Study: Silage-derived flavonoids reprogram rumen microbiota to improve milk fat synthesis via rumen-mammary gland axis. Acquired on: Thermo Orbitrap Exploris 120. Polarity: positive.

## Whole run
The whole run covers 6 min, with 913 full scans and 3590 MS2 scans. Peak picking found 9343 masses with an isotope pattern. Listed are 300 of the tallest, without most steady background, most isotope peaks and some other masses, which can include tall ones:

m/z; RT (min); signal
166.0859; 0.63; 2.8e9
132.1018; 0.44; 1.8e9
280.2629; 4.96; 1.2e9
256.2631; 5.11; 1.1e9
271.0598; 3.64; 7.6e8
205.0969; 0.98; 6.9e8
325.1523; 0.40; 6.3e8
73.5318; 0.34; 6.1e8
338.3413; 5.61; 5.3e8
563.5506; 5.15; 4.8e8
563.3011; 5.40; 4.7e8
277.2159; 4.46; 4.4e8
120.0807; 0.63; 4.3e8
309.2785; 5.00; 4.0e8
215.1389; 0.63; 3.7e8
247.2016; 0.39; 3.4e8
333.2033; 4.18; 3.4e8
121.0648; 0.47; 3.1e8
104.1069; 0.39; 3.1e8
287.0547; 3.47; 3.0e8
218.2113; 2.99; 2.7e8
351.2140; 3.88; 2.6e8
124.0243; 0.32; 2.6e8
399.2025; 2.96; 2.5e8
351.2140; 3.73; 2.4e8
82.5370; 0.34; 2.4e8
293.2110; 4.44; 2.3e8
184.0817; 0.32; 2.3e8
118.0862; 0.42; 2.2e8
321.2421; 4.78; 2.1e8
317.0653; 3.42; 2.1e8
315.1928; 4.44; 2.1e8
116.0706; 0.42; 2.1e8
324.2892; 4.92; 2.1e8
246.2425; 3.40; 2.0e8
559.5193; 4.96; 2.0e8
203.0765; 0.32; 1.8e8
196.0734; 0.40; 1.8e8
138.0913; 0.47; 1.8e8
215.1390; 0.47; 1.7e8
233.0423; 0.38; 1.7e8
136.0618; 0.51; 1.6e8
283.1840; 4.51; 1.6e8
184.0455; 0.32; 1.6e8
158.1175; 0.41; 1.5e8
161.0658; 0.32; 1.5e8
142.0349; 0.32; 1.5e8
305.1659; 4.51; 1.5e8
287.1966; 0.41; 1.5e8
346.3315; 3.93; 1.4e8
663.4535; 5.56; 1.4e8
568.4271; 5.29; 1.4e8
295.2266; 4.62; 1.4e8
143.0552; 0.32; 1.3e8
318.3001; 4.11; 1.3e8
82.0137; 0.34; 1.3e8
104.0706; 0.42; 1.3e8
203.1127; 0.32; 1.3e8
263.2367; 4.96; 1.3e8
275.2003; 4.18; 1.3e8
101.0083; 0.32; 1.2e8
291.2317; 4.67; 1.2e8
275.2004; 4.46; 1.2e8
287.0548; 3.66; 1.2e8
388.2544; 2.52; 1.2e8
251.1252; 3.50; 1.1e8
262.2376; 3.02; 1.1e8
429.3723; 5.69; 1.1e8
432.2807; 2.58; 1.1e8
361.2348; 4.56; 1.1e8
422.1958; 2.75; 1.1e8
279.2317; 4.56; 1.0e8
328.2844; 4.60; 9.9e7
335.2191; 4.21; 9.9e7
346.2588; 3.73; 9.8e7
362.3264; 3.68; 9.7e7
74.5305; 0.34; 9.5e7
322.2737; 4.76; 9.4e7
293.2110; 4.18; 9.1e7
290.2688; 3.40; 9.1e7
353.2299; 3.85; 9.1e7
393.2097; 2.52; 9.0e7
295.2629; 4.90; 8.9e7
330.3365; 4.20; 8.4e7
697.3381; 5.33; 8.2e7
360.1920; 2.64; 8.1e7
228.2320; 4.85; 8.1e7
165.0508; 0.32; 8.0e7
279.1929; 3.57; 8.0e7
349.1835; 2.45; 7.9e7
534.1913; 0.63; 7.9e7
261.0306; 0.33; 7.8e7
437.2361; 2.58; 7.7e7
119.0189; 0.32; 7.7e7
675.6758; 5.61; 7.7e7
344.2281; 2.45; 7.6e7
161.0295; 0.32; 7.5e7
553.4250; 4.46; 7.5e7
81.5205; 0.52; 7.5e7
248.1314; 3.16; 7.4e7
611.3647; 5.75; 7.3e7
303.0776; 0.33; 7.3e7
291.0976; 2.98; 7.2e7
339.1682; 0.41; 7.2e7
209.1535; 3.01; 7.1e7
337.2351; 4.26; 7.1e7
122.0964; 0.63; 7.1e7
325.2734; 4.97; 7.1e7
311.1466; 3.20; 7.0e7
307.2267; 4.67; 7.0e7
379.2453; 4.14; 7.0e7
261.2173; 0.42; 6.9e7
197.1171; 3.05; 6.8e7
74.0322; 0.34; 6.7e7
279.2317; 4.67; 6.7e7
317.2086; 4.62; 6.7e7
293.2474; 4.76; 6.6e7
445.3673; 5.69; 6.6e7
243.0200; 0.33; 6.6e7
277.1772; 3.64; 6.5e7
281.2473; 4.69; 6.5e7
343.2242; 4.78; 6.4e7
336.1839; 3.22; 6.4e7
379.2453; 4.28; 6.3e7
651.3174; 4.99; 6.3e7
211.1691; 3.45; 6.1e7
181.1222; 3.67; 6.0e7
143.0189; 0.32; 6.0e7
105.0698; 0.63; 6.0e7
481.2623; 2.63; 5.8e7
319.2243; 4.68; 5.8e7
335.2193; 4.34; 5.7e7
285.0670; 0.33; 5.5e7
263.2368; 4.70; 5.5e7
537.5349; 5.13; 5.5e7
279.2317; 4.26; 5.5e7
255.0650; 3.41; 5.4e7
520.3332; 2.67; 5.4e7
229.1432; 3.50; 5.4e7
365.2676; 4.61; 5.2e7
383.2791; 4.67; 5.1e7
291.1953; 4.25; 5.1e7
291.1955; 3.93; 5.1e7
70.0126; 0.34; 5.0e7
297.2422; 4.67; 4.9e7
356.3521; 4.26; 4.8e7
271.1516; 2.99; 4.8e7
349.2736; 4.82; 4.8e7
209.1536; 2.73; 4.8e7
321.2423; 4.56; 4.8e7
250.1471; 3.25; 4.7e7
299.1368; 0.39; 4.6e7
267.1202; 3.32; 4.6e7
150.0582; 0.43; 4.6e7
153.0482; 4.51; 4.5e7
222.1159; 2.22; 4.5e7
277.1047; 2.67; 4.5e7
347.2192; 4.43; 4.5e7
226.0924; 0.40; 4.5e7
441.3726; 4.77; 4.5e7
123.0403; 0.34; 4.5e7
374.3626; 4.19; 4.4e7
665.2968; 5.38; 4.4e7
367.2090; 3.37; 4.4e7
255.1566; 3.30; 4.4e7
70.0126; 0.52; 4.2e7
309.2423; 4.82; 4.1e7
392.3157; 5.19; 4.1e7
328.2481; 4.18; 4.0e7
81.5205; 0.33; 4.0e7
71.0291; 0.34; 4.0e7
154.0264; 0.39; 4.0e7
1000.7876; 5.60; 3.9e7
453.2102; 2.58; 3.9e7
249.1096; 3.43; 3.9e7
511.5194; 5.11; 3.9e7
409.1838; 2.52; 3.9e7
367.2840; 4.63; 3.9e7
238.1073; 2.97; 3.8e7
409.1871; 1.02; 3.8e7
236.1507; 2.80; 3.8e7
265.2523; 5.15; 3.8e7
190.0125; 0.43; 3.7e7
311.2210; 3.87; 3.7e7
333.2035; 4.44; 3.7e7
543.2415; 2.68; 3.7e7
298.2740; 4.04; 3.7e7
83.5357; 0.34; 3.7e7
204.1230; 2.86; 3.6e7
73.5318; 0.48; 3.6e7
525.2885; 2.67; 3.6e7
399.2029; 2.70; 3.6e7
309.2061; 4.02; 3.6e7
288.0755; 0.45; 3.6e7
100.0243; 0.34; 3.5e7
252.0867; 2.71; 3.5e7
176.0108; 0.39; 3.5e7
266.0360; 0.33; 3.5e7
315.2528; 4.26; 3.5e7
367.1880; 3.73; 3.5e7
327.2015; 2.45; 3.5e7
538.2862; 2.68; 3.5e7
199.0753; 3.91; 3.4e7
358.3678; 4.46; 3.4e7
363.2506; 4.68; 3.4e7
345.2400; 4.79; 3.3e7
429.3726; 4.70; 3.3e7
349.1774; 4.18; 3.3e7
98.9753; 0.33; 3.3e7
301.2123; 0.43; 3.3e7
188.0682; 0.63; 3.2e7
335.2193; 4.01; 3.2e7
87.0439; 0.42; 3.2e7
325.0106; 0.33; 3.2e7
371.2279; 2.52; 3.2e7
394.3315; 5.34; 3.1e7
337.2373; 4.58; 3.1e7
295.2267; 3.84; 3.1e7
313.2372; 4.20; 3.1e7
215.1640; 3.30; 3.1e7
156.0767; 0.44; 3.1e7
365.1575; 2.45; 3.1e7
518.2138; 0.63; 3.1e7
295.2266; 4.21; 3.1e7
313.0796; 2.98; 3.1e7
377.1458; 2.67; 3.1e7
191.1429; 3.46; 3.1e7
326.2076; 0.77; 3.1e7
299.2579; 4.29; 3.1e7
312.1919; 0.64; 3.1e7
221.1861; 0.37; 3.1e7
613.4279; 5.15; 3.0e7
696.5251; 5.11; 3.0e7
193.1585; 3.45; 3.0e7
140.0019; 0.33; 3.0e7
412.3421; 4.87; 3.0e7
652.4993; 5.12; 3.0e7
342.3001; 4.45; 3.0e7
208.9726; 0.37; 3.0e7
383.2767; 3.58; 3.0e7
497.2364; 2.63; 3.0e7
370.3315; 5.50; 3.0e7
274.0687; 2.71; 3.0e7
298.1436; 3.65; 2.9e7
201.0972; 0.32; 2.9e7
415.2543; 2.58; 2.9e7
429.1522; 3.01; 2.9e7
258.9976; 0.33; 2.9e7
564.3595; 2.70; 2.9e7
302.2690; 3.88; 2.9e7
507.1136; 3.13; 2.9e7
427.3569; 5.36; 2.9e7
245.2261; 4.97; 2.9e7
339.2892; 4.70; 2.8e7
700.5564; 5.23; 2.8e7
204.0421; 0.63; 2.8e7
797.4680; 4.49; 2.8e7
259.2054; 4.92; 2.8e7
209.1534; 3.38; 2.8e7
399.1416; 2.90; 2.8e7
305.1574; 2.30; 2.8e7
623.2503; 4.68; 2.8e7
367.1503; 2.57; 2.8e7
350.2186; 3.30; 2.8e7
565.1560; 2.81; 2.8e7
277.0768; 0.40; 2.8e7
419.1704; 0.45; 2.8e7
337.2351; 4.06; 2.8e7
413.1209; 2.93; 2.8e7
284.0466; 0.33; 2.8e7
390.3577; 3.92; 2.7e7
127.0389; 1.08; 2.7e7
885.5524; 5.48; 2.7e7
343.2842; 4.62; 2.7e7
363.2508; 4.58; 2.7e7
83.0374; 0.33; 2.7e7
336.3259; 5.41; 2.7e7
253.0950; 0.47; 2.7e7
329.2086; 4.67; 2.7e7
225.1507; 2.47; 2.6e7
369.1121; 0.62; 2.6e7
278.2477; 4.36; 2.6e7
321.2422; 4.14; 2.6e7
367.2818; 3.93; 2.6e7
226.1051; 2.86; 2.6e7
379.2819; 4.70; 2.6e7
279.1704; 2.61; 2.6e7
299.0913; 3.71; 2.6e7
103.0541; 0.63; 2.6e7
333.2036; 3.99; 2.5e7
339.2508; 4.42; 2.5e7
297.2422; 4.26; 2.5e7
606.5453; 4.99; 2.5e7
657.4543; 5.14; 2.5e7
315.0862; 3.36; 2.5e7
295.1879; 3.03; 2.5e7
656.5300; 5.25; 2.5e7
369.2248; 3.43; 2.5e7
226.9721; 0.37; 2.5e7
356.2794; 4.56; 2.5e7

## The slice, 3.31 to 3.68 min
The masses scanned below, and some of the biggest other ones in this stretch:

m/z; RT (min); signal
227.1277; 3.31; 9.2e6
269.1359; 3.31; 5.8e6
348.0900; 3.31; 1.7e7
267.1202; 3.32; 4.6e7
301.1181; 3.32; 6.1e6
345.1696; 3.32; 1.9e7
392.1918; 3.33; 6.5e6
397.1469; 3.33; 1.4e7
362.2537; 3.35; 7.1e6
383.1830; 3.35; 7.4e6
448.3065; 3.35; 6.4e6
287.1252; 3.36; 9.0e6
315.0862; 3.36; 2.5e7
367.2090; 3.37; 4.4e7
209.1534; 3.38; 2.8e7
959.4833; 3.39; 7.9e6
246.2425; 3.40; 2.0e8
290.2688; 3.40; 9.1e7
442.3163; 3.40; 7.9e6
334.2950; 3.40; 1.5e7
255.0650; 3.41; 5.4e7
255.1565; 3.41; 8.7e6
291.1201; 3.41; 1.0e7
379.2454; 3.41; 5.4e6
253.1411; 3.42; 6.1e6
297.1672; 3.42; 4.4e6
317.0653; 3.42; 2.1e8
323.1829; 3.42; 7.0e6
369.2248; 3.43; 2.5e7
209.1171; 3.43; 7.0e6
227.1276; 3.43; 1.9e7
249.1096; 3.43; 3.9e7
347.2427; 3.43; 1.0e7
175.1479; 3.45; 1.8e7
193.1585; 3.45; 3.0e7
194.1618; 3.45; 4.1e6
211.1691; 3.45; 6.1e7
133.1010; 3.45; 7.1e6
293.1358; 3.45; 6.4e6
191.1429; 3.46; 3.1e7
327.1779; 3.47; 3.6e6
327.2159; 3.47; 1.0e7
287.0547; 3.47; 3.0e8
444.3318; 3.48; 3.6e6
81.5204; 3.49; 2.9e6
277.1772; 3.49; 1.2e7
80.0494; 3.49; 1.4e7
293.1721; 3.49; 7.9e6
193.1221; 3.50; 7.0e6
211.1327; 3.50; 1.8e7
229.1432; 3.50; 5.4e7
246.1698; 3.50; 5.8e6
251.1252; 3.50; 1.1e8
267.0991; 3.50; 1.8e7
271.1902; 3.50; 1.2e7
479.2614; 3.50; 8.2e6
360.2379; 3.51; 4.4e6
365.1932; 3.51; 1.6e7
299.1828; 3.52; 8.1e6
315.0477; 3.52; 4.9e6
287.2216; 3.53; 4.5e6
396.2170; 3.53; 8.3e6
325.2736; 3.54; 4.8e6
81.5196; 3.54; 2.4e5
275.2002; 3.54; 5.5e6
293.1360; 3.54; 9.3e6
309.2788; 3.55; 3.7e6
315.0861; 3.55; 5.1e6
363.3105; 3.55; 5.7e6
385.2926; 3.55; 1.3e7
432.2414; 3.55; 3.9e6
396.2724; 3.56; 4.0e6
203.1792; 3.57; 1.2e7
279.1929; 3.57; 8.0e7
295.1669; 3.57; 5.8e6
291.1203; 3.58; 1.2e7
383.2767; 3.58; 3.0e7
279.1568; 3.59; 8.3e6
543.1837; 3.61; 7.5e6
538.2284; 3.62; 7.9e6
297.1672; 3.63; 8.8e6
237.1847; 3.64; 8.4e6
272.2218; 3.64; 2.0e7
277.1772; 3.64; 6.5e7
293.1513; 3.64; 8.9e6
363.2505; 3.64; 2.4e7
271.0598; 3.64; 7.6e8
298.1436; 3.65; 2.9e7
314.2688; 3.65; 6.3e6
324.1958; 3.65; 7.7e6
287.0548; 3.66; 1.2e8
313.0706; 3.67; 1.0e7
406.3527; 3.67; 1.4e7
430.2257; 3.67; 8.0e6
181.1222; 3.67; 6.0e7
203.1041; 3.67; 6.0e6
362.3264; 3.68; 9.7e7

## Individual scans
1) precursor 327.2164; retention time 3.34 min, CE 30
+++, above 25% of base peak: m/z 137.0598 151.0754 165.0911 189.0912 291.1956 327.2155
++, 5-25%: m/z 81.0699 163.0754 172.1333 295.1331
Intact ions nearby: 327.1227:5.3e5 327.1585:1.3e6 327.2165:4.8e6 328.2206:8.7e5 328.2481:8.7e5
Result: Fragment formulas: 291.1956 C18H27O3+, 165.0911 C10H13O2+, 151.0754 C9H11O2+, 137.0598 C8H9O2+. Ion formula probably C18H31O5+. Estimated probability 0.70.

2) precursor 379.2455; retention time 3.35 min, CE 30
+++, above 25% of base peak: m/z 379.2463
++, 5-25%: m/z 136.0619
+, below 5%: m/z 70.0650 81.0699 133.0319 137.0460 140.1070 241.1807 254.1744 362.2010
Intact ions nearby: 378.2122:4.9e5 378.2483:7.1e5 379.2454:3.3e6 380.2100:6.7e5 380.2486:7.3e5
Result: By mass alone: 140.1070 C8H14NO+, 137.0460 C5H5N4O+, 136.0619 C5H6N5+, 81.0699 C6H9+, 70.0650 C4H8N+. Formula: undetermined. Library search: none.

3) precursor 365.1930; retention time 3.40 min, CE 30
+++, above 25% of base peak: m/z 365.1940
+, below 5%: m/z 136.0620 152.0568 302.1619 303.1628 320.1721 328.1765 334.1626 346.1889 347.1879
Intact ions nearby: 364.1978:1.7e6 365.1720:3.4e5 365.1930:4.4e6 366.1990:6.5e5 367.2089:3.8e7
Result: Ion formula probably C18H30NaO6+. This ion alone may not settle the call.

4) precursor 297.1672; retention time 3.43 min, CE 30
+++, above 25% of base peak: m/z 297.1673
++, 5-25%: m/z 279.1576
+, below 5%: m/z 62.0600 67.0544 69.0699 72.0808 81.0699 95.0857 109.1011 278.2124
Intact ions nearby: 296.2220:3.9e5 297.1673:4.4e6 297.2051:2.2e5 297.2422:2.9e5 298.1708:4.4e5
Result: Precursor loses H2O to 279.1576. By mass alone: 95.0857 C7H11+, 81.0699 C6H9+, 72.0808 C4H10N+, 69.0699 C5H9+, 62.0600 C2H8NO+. Formula: undetermined. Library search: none.

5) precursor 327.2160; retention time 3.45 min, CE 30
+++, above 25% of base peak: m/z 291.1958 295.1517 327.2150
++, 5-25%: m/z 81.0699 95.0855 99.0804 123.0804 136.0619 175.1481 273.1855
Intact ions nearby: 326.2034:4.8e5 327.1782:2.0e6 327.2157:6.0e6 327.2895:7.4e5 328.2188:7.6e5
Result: Precursor loses 2 H2O to 291.1958, 3 H2O to 273.1855. Ion C18H31O5+, likely [M+H]+ of C18H30O5; structure open. A better scan would help confirm this. Estimated probability 0.74.

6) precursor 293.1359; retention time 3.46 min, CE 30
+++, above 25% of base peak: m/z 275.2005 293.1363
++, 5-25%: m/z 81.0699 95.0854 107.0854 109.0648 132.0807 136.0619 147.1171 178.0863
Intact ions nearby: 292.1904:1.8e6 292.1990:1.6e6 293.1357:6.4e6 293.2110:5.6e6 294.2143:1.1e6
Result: Assigned product ions: 109.0648 C7H9O+, 107.0854 C8H11+, 95.0854 C7H11+, 81.0699 C6H9+. Ion formula probably C14H22NaO5+. Estimated probability 0.56. The spectrum may be mixed.

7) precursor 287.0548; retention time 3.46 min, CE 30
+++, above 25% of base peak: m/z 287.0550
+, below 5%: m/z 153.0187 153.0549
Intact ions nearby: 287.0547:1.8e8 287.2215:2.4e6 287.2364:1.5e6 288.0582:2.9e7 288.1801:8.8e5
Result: Ion formula C15H11O6+; adduct and structure open.

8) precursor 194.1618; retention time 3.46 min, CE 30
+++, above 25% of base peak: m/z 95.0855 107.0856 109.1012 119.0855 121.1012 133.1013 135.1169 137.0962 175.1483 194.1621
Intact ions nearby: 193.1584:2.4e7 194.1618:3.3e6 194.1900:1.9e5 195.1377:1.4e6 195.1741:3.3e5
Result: Ion formula C13H21O+; adduct and structure open. The selected precursor is its M+1 isotope peak. Estimated probability 0.98.

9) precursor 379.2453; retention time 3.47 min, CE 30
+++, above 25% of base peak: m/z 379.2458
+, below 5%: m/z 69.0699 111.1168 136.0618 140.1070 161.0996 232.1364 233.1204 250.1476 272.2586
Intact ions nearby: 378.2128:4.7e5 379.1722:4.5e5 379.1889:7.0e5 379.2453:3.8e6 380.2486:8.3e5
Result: By mass alone: 140.1070 C8H14NO+, 136.0618 C5H6N5+, 111.1168 C8H15+, 69.0699 C5H9+. Formula: undetermined. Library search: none.

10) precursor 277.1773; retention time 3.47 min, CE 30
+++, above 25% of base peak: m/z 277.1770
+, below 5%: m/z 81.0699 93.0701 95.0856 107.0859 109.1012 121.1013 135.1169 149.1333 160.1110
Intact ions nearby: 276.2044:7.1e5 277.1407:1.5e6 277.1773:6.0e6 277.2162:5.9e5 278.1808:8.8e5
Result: Peaks explained: 135.1169 C10H15+, 107.0859 C8H11+, 95.0856 C7H11+, 81.0699 C6H9+. Ion formula probably C15H26NaO3+. Estimated probability 0.74.

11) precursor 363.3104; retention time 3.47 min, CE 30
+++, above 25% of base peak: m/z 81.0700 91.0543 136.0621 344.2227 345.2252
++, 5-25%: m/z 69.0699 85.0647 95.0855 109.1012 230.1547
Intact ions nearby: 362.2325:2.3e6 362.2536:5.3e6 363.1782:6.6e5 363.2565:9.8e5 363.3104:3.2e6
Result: Ion formula probably C20H43O5+. The call may need more than this one scan. The spectrum may be mixed.

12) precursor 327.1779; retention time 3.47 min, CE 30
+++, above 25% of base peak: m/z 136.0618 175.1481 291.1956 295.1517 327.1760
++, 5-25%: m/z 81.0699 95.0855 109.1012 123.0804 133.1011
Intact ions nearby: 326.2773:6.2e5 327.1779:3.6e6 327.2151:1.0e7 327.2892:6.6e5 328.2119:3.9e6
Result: Precursor loses CH4O to 295.1517. By mass alone: 136.0618 C5H6N5+, 133.1011 C10H13+, 109.1012 C8H13+, 95.0855 C7H11+, 81.0699 C6H9+. Formula: undetermined. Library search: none. The spectrum may be mixed.

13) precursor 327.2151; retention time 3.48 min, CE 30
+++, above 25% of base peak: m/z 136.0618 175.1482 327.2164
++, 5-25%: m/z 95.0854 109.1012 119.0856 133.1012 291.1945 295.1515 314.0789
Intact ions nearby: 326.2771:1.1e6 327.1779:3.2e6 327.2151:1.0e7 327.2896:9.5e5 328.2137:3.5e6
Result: Ion formula C18H31O5+; adduct and structure open. A better scan would help confirm this. Much of the strong signal is not assigned to this ion.

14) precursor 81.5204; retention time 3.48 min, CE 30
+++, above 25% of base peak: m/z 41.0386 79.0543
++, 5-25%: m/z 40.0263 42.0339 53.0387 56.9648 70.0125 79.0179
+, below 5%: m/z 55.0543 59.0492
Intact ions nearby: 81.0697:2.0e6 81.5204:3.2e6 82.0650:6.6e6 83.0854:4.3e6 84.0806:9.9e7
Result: Formula: undetermined. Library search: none. The spectrum may be mixed.

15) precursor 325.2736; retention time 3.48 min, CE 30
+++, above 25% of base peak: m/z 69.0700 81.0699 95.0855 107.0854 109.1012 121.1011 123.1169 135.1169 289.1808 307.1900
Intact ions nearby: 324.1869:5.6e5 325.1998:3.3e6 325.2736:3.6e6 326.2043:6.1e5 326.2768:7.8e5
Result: By mass alone: 135.1169 C10H15+, 109.1012 C8H13+, 95.0855 C7H11+, 81.0699 C6H9+, 69.0700 C5H9+. Formula: undetermined. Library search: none. The spectrum may be mixed.

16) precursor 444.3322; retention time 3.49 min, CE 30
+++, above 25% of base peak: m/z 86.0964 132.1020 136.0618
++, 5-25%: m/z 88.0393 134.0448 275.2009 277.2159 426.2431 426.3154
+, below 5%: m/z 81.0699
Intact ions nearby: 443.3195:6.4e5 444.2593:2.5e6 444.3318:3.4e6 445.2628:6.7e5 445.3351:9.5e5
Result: Assigned product ions: 134.0448 C4H8NO4+, 132.1020 C6H14NO2+, 88.0393 C3H6NO2+, 86.0964 C5H12N+. Ion C24H46NO6+, likely [M+H]+ of C24H45NO6; structure open. Estimated probability 0.81. Likely class: Carboxylic acids and derivatives.

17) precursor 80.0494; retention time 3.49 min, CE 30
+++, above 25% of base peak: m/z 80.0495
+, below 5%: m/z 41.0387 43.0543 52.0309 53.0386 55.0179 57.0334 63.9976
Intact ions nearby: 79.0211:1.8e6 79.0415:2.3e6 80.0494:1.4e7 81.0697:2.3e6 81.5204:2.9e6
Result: Precursor loses HCN to 53.0386. Fragment formulas: 53.0386 C4H5+, 41.0387 C3H5+. Ion formula probably C5H6N+.

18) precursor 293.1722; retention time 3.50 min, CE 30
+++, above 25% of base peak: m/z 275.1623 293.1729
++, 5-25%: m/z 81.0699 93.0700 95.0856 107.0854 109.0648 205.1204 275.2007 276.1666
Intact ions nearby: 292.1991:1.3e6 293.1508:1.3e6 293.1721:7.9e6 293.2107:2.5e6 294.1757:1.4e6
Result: Precursor loses H2O to 275.1623. Ion C15H26NaO4+, likely [M+Na]+ of C15H26O4; structure open. A better scan would help confirm this. Estimated probability 0.89.

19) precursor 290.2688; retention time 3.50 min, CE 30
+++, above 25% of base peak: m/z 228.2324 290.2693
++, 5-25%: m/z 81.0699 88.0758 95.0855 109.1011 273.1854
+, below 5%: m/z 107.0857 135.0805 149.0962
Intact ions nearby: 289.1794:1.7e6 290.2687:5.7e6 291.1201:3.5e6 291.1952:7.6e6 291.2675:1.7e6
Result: Assigned product ions: 228.2324 C14H30NO+, 109.1011 C8H13+, 107.0857 C8H11+, 95.0855 C7H11+, 88.0758 C4H10NO+, 81.0699 C6H9+. Ion C16H36NO3+, likely [M+H]+ of C16H35NO3; structure open. Estimated probability 0.70.
Structure candidates for C16H35NO3 [M+H]+, most likely first: 2-[decyl-[2-(2-hydroxyethoxy)ethyl]amino]ethanol, CCCCCCCCCCN(CCO)CCOCCO: 49%; none of these: 51%

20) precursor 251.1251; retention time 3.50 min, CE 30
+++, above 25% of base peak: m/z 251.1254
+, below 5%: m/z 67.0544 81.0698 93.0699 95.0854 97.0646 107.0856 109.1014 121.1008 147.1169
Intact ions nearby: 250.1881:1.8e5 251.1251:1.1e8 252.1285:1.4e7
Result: Likely the lipid FA 12:2;O2 (C12H20O4, [M+Na]+). This ion alone may not settle the call. Estimated probability 0.70.

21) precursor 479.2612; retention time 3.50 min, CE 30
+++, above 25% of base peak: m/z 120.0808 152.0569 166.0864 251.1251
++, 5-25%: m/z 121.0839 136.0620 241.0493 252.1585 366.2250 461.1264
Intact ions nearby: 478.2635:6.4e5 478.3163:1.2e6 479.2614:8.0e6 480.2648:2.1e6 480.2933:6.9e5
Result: Elutes with scan 20, and the two masses fit one molecule, C12H20O4, as [M+Na]+ there and [2M+Na]+ here. Going by this scan only: By mass alone: 166.0864 C9H12NO2+, 136.0620 C5H6N5+, 120.0808 C8H10N+. Tentative formulas, best first: C22H35N6O6+, score 0.17. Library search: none.

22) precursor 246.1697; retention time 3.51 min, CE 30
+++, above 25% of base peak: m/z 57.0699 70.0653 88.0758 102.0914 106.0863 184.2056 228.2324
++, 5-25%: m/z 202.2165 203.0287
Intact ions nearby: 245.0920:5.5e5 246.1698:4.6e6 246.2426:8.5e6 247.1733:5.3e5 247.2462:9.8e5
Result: Appears at about the same time as scan 20, and together they fit one molecule, C12H20O4, as [M+Na]+ there and [M+NH4]+ here. The ion is then C12H24NO4+.

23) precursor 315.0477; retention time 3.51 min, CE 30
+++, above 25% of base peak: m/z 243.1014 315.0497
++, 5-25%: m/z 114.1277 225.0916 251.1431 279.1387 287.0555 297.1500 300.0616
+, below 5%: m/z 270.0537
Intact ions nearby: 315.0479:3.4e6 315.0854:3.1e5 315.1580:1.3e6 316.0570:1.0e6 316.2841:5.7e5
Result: By mass alone: 114.1277 C7H16N+. Formula: undetermined. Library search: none.

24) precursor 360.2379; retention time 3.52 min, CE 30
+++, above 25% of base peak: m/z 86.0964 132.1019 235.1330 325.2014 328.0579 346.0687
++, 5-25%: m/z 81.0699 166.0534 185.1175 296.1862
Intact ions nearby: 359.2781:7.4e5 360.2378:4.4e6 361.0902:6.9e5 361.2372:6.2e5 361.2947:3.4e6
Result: Precursor loses H2O + NH3 to 325.2014. Fragments: 325.2014 C18H29O5+, 296.1862 C16H26NO4+, 185.1175 C10H17O3+. Ion formula probably C18H34NO6+. Estimated probability 0.69.

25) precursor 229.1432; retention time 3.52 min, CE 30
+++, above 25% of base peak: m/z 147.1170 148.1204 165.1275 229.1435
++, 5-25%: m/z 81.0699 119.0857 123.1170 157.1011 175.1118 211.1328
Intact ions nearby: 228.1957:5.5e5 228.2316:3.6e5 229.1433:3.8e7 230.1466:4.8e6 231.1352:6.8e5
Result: Appears at about the same time as scan 20, and the two masses fit one molecule, C12H20O4, as [M+Na]+ there and [M+H]+ here. Precursor loses H2O to 211.1328, 3 H2O to 175.1118, CH2O2 + H2O to 165.1275. Peaks explained: 165.1275 C11H17O+, 147.1170 C11H15+. Likely the lipid FA 12:2;O2 (C12H20O4, [M+H]+). Estimated probability 0.74.

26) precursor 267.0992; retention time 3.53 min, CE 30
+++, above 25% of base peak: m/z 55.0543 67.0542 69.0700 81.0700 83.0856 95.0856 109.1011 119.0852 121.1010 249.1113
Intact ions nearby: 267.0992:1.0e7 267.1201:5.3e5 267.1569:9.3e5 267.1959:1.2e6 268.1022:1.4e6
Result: Elutes with scan 20, and together they fit one molecule, C12H20O4, as [M+Na]+ there and [M+K]+ here. Without that clue: By mass alone: 109.1011 C8H13+, 95.0856 C7H11+, 83.0856 C6H11+, 81.0700 C6H9+, 67.0542 C5H7+. Formula: undetermined. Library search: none.

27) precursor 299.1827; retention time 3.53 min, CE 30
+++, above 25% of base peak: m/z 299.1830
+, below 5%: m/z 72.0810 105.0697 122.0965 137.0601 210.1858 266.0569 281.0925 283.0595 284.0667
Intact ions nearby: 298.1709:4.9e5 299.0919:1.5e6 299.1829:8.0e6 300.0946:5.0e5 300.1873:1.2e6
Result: Ion formula C14H28NaO5+; adduct and structure open. This ion alone may not settle the call.

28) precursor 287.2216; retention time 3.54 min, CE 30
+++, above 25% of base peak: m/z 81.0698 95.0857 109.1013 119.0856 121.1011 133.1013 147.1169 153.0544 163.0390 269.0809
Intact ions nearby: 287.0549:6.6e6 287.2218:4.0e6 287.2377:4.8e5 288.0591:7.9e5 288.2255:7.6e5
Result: Fragments: 95.0857 C7H11+, 81.0698 C6H9+. Ion C16H31O4+, likely [M+H]+ of C16H30O4; structure open. Estimated probability 0.76. The spectrum may be mixed.

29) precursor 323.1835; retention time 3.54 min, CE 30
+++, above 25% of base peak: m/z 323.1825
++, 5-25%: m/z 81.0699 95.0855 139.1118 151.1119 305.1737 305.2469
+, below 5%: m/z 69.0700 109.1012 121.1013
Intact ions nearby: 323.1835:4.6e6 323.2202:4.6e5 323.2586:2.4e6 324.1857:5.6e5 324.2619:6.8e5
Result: Precursor loses H2O to 305.1737. Fragments: 151.1119 C10H15O+, 95.0855 C7H11+, 81.0699 C6H9+. Ion C16H28NaO5+, likely [M+Na]+ of C16H28O5; structure open. Estimated probability 0.77.

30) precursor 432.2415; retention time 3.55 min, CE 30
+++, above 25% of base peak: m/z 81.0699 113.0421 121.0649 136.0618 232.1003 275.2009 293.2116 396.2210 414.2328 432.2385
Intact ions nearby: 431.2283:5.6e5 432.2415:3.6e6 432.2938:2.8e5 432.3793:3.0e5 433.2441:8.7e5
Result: Precursor loses 2 H2O to 396.2210. By mass alone: 136.0618 C5H6N5+, 121.0649 C8H9O+, 81.0699 C6H9+. Formula: undetermined. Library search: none.

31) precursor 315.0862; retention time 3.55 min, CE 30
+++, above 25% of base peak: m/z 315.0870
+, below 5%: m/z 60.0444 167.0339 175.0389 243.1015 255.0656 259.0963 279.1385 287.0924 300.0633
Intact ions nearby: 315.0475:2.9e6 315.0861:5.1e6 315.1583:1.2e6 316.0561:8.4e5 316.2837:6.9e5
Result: Precursor loses CO to 287.0924, C2H4O2 to 255.0656. Fragment formulas: 243.1015 C15H15O3+, 175.0389 C10H7O3+, 167.0339 C8H7O4+. Ion C17H15O6+, likely [M+H]+ of C17H14O6; structure open. Estimated probability 0.97.

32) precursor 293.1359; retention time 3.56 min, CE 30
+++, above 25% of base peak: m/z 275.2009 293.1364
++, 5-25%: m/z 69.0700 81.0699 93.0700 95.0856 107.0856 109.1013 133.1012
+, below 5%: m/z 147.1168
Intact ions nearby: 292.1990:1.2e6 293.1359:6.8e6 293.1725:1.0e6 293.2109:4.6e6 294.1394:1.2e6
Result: Ion formula probably C14H22NaO5+. The call may need more than this one scan. Estimated probability 0.64.

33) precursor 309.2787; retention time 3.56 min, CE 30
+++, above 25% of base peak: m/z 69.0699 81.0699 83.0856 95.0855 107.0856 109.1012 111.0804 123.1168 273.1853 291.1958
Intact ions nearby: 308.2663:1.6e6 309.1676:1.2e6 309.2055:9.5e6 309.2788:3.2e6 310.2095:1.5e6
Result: Assigned ions: 123.1168 C9H15+, 109.1012 C8H13+, 107.0856 C8H11+, 95.0855 C7H11+, 81.0699 C6H9+, 69.0699 C5H9+. Ion formula C20H37O2+; adduct and structure open. Estimated probability 1.00. The spectrum may be mixed.

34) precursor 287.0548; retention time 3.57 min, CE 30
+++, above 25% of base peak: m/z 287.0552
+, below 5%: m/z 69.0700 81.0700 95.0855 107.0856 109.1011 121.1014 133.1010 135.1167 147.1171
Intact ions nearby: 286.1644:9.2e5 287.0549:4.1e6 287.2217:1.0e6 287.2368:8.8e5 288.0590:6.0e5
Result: Ion formula C15H11O6+; adduct and structure open. A better scan would help confirm this.

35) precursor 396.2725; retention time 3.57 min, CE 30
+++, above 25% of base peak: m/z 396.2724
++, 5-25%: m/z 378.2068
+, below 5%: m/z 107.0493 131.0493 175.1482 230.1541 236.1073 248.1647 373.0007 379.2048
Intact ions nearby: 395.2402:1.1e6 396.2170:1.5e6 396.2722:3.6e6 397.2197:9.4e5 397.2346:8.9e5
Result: By mass alone: 107.0493 C7H7O+. Formula: undetermined. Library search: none.

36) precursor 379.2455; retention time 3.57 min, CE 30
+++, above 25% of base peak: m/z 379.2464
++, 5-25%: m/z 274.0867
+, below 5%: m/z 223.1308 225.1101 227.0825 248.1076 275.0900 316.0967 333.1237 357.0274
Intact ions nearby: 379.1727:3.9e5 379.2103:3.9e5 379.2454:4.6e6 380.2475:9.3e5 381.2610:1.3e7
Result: Formula: undetermined. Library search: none.

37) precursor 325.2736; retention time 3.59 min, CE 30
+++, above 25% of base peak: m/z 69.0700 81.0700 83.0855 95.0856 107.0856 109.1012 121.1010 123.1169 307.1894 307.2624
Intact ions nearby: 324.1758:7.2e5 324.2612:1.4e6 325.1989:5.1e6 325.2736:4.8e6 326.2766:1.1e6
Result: Precursor loses H2O to 307.2624. By mass alone: 109.1012 C8H13+, 95.0856 C7H11+, 83.0855 C6H11+, 81.0700 C6H9+, 69.0700 C5H9+. Formula: undetermined. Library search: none. The spectrum may be mixed.

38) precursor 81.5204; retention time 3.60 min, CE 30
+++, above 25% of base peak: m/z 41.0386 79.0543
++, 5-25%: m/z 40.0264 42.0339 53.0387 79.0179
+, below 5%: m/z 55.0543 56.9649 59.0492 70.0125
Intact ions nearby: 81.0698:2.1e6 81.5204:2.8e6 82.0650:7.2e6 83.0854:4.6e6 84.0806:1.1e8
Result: Formula: undetermined. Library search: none. The spectrum may be mixed.

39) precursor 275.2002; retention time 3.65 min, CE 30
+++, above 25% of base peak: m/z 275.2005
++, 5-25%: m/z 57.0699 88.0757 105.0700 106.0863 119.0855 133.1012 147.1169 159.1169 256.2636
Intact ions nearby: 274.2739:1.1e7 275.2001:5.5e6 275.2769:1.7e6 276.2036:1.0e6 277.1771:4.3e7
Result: By mass alone: 147.1169 C11H15+, 133.1012 C10H13+, 119.0855 C9H11+, 105.0700 C8H9+, 57.0699 C4H9+. Formula: undetermined. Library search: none.

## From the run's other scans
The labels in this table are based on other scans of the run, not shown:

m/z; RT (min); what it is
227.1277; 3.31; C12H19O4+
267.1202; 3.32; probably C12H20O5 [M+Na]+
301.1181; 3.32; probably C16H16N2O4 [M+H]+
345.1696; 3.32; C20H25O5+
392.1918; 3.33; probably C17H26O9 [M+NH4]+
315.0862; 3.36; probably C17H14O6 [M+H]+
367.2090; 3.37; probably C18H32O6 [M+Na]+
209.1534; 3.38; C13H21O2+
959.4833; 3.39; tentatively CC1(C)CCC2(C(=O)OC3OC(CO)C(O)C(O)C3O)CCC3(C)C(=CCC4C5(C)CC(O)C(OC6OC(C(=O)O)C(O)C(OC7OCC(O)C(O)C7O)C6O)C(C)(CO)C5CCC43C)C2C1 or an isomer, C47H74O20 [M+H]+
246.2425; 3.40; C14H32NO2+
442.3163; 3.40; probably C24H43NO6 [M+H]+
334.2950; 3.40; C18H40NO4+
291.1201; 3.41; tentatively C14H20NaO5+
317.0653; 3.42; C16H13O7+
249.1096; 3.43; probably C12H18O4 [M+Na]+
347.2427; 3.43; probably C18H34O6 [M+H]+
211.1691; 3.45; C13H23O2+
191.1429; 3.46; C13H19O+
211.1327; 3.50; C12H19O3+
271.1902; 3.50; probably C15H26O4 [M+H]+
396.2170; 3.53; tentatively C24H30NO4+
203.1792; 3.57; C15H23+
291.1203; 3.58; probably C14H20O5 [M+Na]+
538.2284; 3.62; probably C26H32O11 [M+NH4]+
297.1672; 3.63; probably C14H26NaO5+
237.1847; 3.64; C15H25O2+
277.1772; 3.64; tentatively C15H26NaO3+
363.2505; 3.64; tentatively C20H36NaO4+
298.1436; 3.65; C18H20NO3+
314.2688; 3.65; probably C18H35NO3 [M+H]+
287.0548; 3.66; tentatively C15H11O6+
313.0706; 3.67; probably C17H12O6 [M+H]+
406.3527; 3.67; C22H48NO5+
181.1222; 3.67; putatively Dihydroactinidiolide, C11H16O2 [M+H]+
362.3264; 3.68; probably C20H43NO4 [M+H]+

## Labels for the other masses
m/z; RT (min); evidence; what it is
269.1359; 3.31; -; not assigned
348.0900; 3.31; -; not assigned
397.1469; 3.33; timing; probably [M+Na]+ of the molecule that gives 392.1918 (C17H26O9)
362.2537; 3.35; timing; probably [M+NH4]+ of the molecule that gives 367.2090 (C18H32O6)
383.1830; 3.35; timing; probably [M+K]+ of the molecule that gives 367.2090 (C18H32O6)
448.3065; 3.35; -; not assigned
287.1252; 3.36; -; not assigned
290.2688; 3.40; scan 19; probably C16H35NO3 [M+H]+
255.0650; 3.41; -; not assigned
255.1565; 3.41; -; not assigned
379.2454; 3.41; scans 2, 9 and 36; not assigned
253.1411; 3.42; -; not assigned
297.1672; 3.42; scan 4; not assigned
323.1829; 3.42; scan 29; probably C16H28O5 [M+Na]+
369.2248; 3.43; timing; probably [M+Na]+ of the molecule that gives 347.2427 (C18H34O6)
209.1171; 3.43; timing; probably [M+H-H2O]+ of the molecule that gives 249.1096 (C12H18O4)
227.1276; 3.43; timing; probably [M+H]+ of the molecule that gives 249.1096 (C12H18O4)
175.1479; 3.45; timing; probably [M+H-2H2O]+ of the molecule that gives 211.1691 (C13H22O2)
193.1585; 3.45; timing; probably [M+H-H2O]+ of the molecule that gives 211.1691 (C13H22O2)
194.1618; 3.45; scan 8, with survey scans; probably an isotope peak of 193.1585
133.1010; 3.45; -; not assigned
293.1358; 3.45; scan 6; tentatively C14H22NaO5+ (the spectrum may be mixed)
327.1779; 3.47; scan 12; not assigned
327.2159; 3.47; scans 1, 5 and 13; probably C18H30O5 [M+H]+
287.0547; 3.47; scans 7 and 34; probably C15H11O6+
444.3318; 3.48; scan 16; probably C24H45NO6 [M+H]+
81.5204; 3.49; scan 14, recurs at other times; not assigned (perhaps background, or a peak's tail)
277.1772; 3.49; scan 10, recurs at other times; tentatively C15H26NaO3+ (perhaps background, or a peak's tail)
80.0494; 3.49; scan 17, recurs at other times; tentatively C5H6N+ (perhaps background, or a peak's tail)
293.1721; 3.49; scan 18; probably C15H26O4 [M+Na]+
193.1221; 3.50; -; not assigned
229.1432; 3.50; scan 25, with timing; probably [M+H]+ of the molecule that gives 251.1252 (likely FA 12:2;O2)
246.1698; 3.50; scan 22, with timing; probably [M+NH4]+ of the molecule that gives 251.1252 (likely FA 12:2;O2)
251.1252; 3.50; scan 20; likely FA 12:2;O2, C12H20O4 [M+Na]+
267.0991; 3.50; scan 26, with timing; probably [M+K]+ of the molecule that gives 251.1252 (likely FA 12:2;O2)
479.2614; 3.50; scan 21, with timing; probably [2M+Na]+ of the molecule that gives 251.1252 (likely FA 12:2;O2)
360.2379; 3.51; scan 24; tentatively C18H34NO6+
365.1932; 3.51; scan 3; tentatively C18H30NaO6+
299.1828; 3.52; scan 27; probably C14H28NaO5+
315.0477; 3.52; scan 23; not assigned
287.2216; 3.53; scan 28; probably C16H30O4 [M+H]+ (the spectrum may be mixed)
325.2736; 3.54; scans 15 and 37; not assigned
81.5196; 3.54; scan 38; not assigned
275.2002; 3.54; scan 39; not assigned
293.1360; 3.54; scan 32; tentatively C14H22NaO5+
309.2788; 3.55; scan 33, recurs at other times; C20H37O2+ (the spectrum may be mixed) (perhaps background, or a peak's tail)
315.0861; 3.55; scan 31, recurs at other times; probably C17H14O6 [M+H]+ (perhaps background, or a peak's tail)
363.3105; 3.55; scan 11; tentatively C20H43O5+ (the spectrum may be mixed)
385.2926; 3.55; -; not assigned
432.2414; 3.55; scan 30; not assigned
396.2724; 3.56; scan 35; not assigned
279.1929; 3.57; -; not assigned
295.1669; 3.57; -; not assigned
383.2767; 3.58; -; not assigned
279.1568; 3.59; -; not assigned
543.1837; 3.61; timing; probably [M+Na]+ of the molecule that gives 538.2284 (C26H32O11)
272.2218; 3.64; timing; probably [M+NH4]+ of the molecule that gives 277.1772 (tentatively C15H26O3)
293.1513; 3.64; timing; probably [M+K]+ of the molecule that gives 277.1772 (tentatively C15H26O3)
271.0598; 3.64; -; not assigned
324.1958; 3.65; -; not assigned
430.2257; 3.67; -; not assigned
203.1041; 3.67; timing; probably [M+Na]+ of the molecule that gives 181.1222 (putatively Dihydroactinidiolide)

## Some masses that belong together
- At 3.33 min, 2 masses probably come from one molecule, C17H26O9: 392.1918 [M+NH4]+ and 397.1469 [M+Na]+.
- At 3.37 min, 3 masses probably come from one molecule, C18H32O6: 367.2090 [M+Na]+, 362.2537 [M+NH4]+ and 383.1830 [M+K]+.
- At 3.43 min, 3 masses probably come from one molecule, C12H18O4: 249.1096 [M+Na]+, 227.1276 [M+H]+ and 209.1171 [M+H-H2O]+.
- At 3.43 min, 2 masses probably come from one molecule, C18H34O6: 347.2427 [M+H]+ and 369.2248 [M+Na]+.
- At 3.45 min, 3 masses probably come from one molecule, C13H22O2: 211.1691 [M+H]+, 193.1585 [M+H-H2O]+ and 175.1479 [M+H-2H2O]+.
- At 3.50 min, 5 masses probably come from one molecule, likely FA 12:2;O2 (C12H20O4): 251.1252 [M+Na]+, 229.1432 [M+H]+, 246.1698 [M+NH4]+, 267.0991 [M+K]+ and 479.2614 [2M+Na]+.
- At 3.62 min, 2 masses probably come from one molecule, C26H32O11: 538.2284 [M+NH4]+ and 543.1837 [M+Na]+.
- At 3.64 min, 3 masses probably come from one molecule, C15H26O3: 277.1772 [M+Na]+, 272.2218 [M+NH4]+ and 293.1513 [M+K]+.
- At 3.67 min, 2 masses probably come from one molecule, putatively Dihydroactinidiolide (C11H16O2): 181.1222 [M+H]+ and 203.1041 [M+Na]+.